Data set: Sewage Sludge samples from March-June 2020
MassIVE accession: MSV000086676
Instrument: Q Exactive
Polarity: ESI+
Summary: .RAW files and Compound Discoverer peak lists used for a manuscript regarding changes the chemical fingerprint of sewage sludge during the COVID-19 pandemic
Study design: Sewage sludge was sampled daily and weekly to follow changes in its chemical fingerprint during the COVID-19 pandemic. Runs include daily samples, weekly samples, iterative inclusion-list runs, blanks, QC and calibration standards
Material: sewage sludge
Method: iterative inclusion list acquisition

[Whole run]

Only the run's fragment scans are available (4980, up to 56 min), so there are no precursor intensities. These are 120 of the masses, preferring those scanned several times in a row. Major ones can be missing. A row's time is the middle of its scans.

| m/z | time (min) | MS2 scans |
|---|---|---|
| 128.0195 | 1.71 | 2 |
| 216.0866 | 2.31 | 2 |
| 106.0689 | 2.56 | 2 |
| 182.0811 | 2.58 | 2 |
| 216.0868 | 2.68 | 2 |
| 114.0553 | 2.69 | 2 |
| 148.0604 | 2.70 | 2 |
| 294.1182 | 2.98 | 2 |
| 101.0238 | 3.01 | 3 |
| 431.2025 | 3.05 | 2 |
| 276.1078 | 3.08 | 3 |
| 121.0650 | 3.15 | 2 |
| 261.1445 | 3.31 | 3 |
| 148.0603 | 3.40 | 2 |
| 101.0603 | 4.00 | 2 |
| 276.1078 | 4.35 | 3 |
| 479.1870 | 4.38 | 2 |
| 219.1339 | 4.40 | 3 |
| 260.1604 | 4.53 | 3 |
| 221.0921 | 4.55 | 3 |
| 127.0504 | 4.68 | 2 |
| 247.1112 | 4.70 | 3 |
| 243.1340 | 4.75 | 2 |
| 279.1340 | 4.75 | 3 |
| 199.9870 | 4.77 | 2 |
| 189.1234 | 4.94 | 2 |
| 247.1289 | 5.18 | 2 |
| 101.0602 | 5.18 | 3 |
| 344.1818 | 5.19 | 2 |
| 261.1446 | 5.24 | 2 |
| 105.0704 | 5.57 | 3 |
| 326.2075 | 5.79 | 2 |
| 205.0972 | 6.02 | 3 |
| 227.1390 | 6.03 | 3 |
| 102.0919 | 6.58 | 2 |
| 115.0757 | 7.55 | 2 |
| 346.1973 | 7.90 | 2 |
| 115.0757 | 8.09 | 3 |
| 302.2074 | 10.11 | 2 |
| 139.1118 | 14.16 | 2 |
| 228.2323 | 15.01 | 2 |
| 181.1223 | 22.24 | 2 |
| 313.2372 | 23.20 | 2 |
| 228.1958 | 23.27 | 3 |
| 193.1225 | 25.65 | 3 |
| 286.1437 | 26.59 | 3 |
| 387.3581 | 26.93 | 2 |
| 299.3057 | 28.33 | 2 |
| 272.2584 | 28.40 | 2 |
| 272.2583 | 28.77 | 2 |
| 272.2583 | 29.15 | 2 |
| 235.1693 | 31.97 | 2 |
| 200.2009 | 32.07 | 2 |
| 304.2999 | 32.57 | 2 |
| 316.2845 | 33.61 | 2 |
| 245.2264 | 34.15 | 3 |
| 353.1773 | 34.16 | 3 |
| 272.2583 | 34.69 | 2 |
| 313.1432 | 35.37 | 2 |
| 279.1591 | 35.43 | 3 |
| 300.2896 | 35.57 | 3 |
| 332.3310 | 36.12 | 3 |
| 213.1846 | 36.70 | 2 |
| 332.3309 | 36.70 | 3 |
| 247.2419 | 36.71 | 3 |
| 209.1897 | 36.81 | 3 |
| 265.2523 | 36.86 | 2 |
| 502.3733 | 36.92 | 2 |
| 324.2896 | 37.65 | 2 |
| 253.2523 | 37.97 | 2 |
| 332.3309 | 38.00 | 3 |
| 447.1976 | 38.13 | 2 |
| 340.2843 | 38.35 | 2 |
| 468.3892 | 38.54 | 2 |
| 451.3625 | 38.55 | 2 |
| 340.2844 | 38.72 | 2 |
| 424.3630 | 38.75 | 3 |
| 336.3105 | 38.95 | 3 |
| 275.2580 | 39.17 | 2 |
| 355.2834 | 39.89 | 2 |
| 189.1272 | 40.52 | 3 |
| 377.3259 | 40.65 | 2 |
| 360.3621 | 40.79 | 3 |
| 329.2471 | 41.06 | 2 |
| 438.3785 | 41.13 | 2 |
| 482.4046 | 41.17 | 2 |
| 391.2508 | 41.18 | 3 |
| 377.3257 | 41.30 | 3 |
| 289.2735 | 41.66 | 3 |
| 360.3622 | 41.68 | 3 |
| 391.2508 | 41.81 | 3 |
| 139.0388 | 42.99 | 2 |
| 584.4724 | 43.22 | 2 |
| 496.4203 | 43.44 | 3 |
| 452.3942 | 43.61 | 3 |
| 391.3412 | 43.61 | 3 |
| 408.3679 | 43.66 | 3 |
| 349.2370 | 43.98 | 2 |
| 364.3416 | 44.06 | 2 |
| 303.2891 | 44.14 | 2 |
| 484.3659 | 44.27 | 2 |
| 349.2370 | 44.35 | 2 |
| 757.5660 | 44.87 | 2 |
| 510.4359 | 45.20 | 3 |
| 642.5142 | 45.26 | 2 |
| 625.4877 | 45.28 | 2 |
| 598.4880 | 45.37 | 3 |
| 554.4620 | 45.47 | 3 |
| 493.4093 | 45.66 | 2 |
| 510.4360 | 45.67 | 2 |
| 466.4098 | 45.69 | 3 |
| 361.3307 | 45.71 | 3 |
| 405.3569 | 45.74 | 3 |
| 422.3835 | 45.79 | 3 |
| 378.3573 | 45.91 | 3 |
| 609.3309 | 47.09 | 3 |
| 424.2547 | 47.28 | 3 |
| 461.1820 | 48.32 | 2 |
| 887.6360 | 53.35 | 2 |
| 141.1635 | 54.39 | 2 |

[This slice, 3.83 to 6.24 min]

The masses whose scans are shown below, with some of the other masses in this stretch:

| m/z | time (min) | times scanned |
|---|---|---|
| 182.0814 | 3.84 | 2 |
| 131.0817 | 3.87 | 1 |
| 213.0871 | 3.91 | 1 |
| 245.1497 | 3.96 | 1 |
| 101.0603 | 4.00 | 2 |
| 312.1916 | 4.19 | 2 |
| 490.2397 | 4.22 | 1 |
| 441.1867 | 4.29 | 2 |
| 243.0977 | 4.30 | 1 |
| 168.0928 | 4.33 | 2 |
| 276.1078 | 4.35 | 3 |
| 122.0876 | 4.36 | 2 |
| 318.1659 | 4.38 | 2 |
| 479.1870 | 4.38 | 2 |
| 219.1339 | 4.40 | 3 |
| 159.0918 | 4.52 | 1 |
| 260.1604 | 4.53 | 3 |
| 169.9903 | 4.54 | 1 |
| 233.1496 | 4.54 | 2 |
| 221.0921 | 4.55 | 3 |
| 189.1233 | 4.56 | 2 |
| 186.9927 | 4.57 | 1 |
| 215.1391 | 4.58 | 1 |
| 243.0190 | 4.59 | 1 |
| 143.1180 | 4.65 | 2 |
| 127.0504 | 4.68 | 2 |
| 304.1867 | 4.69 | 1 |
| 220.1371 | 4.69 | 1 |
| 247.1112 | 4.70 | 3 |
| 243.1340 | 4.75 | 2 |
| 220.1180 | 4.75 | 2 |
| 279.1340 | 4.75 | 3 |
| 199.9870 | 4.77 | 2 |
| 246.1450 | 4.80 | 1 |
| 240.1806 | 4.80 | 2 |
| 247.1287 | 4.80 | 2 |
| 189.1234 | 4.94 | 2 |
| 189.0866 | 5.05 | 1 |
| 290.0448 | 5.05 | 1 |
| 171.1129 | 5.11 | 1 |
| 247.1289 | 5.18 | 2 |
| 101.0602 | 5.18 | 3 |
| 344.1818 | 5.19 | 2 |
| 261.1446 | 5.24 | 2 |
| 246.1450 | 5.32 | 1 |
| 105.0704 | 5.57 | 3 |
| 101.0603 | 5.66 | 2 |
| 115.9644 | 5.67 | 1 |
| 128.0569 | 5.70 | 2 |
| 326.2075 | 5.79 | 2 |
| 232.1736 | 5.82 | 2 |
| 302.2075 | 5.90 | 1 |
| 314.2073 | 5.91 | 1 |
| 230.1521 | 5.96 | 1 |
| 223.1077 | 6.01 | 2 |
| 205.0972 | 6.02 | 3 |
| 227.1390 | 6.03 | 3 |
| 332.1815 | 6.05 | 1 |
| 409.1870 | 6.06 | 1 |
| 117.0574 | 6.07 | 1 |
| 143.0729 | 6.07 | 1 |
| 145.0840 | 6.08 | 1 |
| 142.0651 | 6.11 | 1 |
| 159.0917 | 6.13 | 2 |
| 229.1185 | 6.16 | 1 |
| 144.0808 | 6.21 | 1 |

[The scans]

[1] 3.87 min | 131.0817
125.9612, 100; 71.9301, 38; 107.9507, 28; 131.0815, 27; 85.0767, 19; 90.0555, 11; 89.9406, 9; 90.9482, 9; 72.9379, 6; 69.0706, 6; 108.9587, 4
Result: C5H11N2O2+; most likely C5H10N2O2 as [M+H]+. No structure assigned. Some main peaks are unassigned, so the spectrum may be mixed.

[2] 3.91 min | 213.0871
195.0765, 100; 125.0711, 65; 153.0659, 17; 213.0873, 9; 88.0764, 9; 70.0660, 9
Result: [M+H]+ of C9H12N2O4; a weak lead is O=C(O)CC1NC(=O)C2CCCN2C1=O or something close to it. Class: Carboxylic acids and derivatives.
Peaks: 213.0873: C9H13N2O4+ precursor; 195.0765: C9H11N2O3+ loss of H2O; 153.0659: C7H9N2O2+ loss of C2H4O2; 125.0711: C6H9N2O+ loss of C3H4O3; 88.0764: C4H10NO+; 70.0660: C4H8N+

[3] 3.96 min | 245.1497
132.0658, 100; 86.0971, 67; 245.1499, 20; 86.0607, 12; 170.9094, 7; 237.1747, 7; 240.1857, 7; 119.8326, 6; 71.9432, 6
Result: [M+H]+ of C11H20N2O4; a weak lead is CC(C)CC(N)C(=O)N1CC(O)CC1C(=O)O or something close to it. Class: Carboxylic acids and derivatives.
Peaks: 245.1499: C11H21N2O4+ precursor; 132.0658: C5H10NO3+; 86.0971: C5H12N+; 86.0607: C4H8NO+

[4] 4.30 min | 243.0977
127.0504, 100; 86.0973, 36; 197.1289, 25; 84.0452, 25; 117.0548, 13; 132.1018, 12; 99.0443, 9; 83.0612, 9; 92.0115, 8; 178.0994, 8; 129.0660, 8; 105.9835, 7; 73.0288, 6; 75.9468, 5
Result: [M+H]+ of C10H14N2O5, probably Thymidine, Cc1cn(C2CC(O)C(CO)O2)c(=O)[nH]c1=O. Class: Pyrimidine nucleosides.
Ranked candidates for C10H14N2O5 [M+H]+: 0.74 Thymidine, Cc1cn(C2CC(O)C(CO)O2)c(=O)[nH]c1=O; 0.04 CC=C1C(=O)NC(=O)N1C1CC(O)C(CO)O1; 0.22 something else
Peaks: 129.0660: C5H9N2O2+; 127.0504: C5H7N2O2+; 117.0548: C5H9O3+; 99.0443: C5H7O2+; 86.0973: C5H12N+; 84.0452: C4H6NO+; 83.0612: C4H7N2+; 73.0288: C3H5O2+

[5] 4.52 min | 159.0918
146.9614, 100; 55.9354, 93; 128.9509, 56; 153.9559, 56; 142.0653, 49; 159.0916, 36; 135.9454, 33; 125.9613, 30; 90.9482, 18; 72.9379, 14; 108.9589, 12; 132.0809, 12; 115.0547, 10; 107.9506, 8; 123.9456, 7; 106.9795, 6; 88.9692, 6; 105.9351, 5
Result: Reads as inorganic or metal-containing ion.

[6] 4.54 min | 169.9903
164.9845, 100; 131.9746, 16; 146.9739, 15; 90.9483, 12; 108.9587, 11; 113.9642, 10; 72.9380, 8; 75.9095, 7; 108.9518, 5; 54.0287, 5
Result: Reads as inorganic or metal-containing ion.

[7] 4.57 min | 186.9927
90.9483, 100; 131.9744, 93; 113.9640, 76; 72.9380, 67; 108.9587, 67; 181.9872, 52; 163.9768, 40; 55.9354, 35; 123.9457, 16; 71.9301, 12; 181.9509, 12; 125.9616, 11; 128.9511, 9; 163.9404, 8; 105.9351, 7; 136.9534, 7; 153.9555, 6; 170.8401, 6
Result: Reads as inorganic or metal-containing ion.

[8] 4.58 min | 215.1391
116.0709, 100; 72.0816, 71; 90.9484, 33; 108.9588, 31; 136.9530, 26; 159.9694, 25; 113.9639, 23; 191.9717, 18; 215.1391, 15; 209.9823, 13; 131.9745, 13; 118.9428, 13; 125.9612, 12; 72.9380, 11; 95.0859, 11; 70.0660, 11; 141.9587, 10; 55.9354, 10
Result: C10H19N2O3+; most likely C10H18N2O3 as [M+H]+. No structure assigned. Some main peaks are unassigned, so the spectrum may be mixed.

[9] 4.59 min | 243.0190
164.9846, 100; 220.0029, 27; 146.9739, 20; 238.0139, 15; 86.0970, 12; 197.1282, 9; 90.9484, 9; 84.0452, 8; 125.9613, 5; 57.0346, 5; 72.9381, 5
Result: Probably not a sample metabolite as such: iron adduct ion, FeC8H13NO4+.

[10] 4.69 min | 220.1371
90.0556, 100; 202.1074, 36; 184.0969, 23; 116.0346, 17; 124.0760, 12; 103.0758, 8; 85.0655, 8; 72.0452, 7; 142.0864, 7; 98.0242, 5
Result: [M+H]+ of C9H18N2O4; a weak lead is Serylleucine, CC(C)CC(NC(=O)C(N)CO)C(=O)O or something close to it. Class: Carboxylic acids and derivatives. The selected precursor is its M+1 isotope peak.

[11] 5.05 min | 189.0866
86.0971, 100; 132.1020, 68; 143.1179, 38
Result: C7H13N2O4+; most likely C7H12N2O4 as [M+H]+. No structure assigned. Some main peaks are unassigned, so the spectrum may be mixed.

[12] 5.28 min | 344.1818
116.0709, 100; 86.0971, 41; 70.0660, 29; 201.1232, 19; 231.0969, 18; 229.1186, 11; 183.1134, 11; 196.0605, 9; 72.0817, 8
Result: C15H26N3O6+; most likely C15H25N3O6 as [M+H]+. No structure assigned. Class: Polypeptides.
Ranked candidates for C15H25N3O6 [M+H]+: 0.18 Ile-Asp-Pro, CCC(C)C(N)C(=O)NC(CC(=O)O)C(=O)N1CCCC1C(=O)O; 0.17 Leu-Asp-Pro, CC(C)CC(N)C(=O)NC(CC(=O)O)C(=O)N1CCCC1C(=O)O; 0.65 something else
Peaks: 229.1186: C10H17N2O4+; 201.1232: C9H17N2O3+; 196.0605: C9H10NO4+; 183.1134: C9H15N2O2+; 116.0709: C5H10NO2+; 86.0971: C5H12N+; 72.0817: C4H10N+; 70.0660: C4H8N+

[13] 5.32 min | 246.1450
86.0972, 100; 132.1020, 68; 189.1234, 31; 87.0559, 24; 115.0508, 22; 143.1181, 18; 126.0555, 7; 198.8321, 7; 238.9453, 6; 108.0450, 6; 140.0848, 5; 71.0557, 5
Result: [M+H]+ of C10H19N3O4; a weak lead is Gly-Gly-Leu, CC(C)CC(NC(=O)CNC(=O)CN)C(=O)O or something close to it.
Peaks: 189.1234: C8H17N2O3+ loss of C2H3NO; 143.1181: C7H15N2O+; 132.1020: C6H14NO2+; 126.0555: C6H8NO2+; 115.0508: C4H7N2O2+; 108.0450: C6H6NO+; 87.0559: C3H7N2O+; 86.0972: C5H12N+

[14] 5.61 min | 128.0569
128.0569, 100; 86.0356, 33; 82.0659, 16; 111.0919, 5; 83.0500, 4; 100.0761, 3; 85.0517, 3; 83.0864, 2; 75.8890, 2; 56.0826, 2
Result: [M+H]+ of C3H5N5O, probably Ammeline, Nc1nc(N)nc(O)n1.
Ranked candidates for C3H5N5O [M+H]+: 0.76 Ammeline, Nc1nc(N)nc(O)n1; 0.24 something else

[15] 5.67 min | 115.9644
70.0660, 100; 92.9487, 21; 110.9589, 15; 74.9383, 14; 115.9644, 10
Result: Reads as inorganic or metal-containing ion. This scan alone may not settle the call.

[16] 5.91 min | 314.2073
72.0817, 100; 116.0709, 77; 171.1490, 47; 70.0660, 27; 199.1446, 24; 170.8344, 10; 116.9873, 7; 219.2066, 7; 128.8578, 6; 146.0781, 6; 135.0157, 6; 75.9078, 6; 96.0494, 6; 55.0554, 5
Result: [M+H]+ of C15H27N3O4; a weak lead is Val-Val-Pro, CC(C)C(N)C(=O)NC(C(=O)N1CCCC1C(=O)O)C(C)C or something close to it. Class: Carboxylic acids and derivatives.
Peaks: 199.1446: C10H19N2O2+; 171.1490: C9H19N2O+; 116.0709: C5H10NO2+; 72.0817: C4H10N+; 70.0660: C4H8N+; 55.0554: C4H7+

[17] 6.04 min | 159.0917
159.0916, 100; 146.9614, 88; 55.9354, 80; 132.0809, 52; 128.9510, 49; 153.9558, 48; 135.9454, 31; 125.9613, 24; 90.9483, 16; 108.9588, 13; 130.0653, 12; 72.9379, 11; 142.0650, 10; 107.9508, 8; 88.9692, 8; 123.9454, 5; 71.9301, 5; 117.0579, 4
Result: Reads as inorganic or metal-containing ion.

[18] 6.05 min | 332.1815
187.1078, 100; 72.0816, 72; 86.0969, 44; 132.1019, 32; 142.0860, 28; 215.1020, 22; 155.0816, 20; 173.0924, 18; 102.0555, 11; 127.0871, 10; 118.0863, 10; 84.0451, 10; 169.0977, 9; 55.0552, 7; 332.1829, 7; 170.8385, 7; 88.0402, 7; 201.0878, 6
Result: [M+H]+ of C14H25N3O6; a weak lead is Asp-Val-Val, CC(C)C(NC(=O)C(NC(=O)C(N)CC(=O)O)C(C)C)C(=O)O or something close to it. Class: Polypeptides.
Peaks: 332.1829: C14H26N3O6+ precursor; 201.0878: C8H13N2O4+; 187.1078: C8H15N2O3+; 173.0924: C7H13N2O3+; 169.0977: C8H13N2O2+; 155.0816: C7H11N2O2+; 142.0860: C7H12NO2+; 132.1019: C6H14NO2+; 127.0871: C6H11N2O+; 118.0863: C5H12NO2+; 102.0555: C4H8NO2+; 88.0402: C3H6NO2+; 86.0969: C5H12N+; 84.0451: C4H6NO+; 72.0816: C4H10N+; 55.0552: C4H7+

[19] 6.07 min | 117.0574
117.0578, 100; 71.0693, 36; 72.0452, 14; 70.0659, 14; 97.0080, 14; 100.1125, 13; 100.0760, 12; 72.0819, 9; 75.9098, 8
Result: No annotation.

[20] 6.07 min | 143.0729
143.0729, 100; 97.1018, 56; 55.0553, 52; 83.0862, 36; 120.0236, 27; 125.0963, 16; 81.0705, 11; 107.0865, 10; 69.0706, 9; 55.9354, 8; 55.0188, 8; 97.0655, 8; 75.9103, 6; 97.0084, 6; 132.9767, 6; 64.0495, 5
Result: Small ions: 97.0655 C6H9O+, 83.0862 C6H11+, 81.0705 C6H9+, 69.0706 C5H9+.

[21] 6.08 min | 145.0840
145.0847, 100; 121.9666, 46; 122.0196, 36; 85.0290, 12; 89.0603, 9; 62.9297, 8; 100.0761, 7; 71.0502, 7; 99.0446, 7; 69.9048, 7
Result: Small ions: 100.0761 C5H10NO+, 99.0446 C5H7O2+, 89.0603 C4H9O2+, 85.0290 C4H5O2+. Commonly read as 89.0603 (polyethylene glycol unit), though other structures fit.

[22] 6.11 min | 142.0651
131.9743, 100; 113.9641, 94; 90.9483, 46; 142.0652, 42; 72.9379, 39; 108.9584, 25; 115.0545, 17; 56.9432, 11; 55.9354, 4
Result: Reads as inorganic or metal-containing ion.

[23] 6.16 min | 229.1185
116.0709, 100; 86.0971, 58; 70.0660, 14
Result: C10H17N2O4+; most likely C10H16N2O4 as [M+H]+. No structure assigned.
Ranked candidates for C10H16N2O4 [M+H]+: 0.24 Pyroglutamylvaline, CC(C)C(NC(=O)C1CCC(=O)N1)C(=O)O; 0.03 Hydroxyprolyl-Proline, O=C(O)C1CCCN1C(=O)C1CC(O)CN1; 0.03 CC(C)C(N)C(=O)N1C(=O)CCC1C(=O)O; 0.70 something else
Peaks: 116.0709: C5H10NO2+; 86.0971: C5H12N+; 70.0660: C4H8N+

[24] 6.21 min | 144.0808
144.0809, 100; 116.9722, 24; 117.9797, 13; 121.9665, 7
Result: Best ion formula, uncertain: C10H10N+. Possibly formed in the source.

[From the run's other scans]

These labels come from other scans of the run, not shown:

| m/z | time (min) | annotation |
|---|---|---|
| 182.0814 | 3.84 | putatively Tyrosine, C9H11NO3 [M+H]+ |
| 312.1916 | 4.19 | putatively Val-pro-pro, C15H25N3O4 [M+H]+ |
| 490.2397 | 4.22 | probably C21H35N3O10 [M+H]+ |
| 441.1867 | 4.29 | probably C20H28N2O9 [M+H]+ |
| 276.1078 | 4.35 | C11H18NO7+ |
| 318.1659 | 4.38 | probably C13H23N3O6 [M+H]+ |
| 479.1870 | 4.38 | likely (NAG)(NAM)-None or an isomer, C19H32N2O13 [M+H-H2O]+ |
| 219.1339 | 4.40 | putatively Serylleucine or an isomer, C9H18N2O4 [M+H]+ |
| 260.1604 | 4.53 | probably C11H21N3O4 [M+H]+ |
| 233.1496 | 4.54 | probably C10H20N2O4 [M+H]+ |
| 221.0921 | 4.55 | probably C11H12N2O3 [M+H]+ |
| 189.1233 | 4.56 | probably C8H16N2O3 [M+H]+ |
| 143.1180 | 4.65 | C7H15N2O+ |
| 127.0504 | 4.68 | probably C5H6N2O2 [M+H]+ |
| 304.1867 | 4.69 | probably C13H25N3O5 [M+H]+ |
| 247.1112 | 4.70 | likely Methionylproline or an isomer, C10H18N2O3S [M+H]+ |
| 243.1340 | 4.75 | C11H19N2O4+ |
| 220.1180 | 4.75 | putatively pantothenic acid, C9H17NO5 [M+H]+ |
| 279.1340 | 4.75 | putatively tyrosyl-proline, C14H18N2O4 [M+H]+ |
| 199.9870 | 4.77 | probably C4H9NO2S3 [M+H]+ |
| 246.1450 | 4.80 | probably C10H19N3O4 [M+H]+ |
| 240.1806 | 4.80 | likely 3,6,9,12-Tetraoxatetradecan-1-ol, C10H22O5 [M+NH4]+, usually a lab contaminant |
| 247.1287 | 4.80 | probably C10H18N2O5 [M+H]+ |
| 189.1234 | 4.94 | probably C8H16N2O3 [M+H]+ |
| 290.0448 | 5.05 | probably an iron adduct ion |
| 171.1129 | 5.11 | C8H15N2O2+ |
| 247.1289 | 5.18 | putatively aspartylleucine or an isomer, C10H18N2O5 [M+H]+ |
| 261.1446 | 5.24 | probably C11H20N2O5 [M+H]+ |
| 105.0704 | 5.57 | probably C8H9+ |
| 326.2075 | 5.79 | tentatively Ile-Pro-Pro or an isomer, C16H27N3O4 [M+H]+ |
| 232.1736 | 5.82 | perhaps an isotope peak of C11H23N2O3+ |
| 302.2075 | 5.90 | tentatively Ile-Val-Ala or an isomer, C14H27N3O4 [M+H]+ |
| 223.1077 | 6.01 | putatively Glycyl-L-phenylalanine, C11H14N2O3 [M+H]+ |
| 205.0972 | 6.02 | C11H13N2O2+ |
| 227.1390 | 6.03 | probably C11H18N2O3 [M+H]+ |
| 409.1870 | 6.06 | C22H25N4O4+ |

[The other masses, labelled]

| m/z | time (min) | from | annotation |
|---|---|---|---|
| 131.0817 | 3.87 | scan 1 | probably C5H10N2O2 [M+H]+ (the spectrum may be mixed) |
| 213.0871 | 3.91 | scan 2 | tentatively O=C(O)CC1NC(=O)C2CCCN2C1=O or an isomer, C9H12N2O4 [M+H]+ |
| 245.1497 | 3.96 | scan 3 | tentatively CC(C)CC(N)C(=O)N1CC(O)CC1C(=O)O or an isomer, C11H20N2O4 [M+H]+ |
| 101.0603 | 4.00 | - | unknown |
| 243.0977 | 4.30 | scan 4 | likely Thymidine, C10H14N2O5 [M+H]+ |
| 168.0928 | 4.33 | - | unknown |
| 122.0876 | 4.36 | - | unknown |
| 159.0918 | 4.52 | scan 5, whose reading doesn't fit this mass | unknown |
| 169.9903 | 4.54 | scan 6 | probably an inorganic or metal-containing ion |
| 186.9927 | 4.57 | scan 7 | probably an inorganic or metal-containing ion |
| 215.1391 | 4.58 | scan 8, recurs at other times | probably C10H18N2O3 [M+H]+ (the spectrum may be mixed) (perhaps background, or a peak's tail) |
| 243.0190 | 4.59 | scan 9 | probably an iron adduct ion |
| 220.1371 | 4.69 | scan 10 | perhaps an isotope peak of C9H19N2O4+ |
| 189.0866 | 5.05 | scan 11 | probably C7H12N2O4 [M+H]+ (the spectrum may be mixed) |
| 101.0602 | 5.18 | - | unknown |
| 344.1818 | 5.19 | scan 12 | probably C15H25N3O6 [M+H]+ |
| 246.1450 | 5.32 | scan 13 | tentatively Gly-Gly-Leu or an isomer, C10H19N3O4 [M+H]+ |
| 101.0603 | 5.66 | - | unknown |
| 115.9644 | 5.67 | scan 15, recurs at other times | probably an inorganic or metal-containing ion (perhaps background, or a peak's tail) |
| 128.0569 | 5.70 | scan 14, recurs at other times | likely Ammeline, C3H5N5O [M+H]+ (perhaps background, or a peak's tail) |
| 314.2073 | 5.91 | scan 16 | tentatively Val-Val-Pro or an isomer, C15H27N3O4 [M+H]+ |
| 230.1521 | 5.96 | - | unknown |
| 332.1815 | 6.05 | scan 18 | tentatively Asp-Val-Val or an isomer, C14H25N3O6 [M+H]+ |
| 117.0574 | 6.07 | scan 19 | unknown |
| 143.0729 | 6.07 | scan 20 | unknown |
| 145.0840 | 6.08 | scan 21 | unknown |
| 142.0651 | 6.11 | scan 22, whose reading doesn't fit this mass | unknown |
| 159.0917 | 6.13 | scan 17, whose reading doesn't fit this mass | unknown |
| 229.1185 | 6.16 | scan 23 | probably C10H16N2O4 [M+H]+ |
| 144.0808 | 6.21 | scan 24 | tentatively C10H10N+ |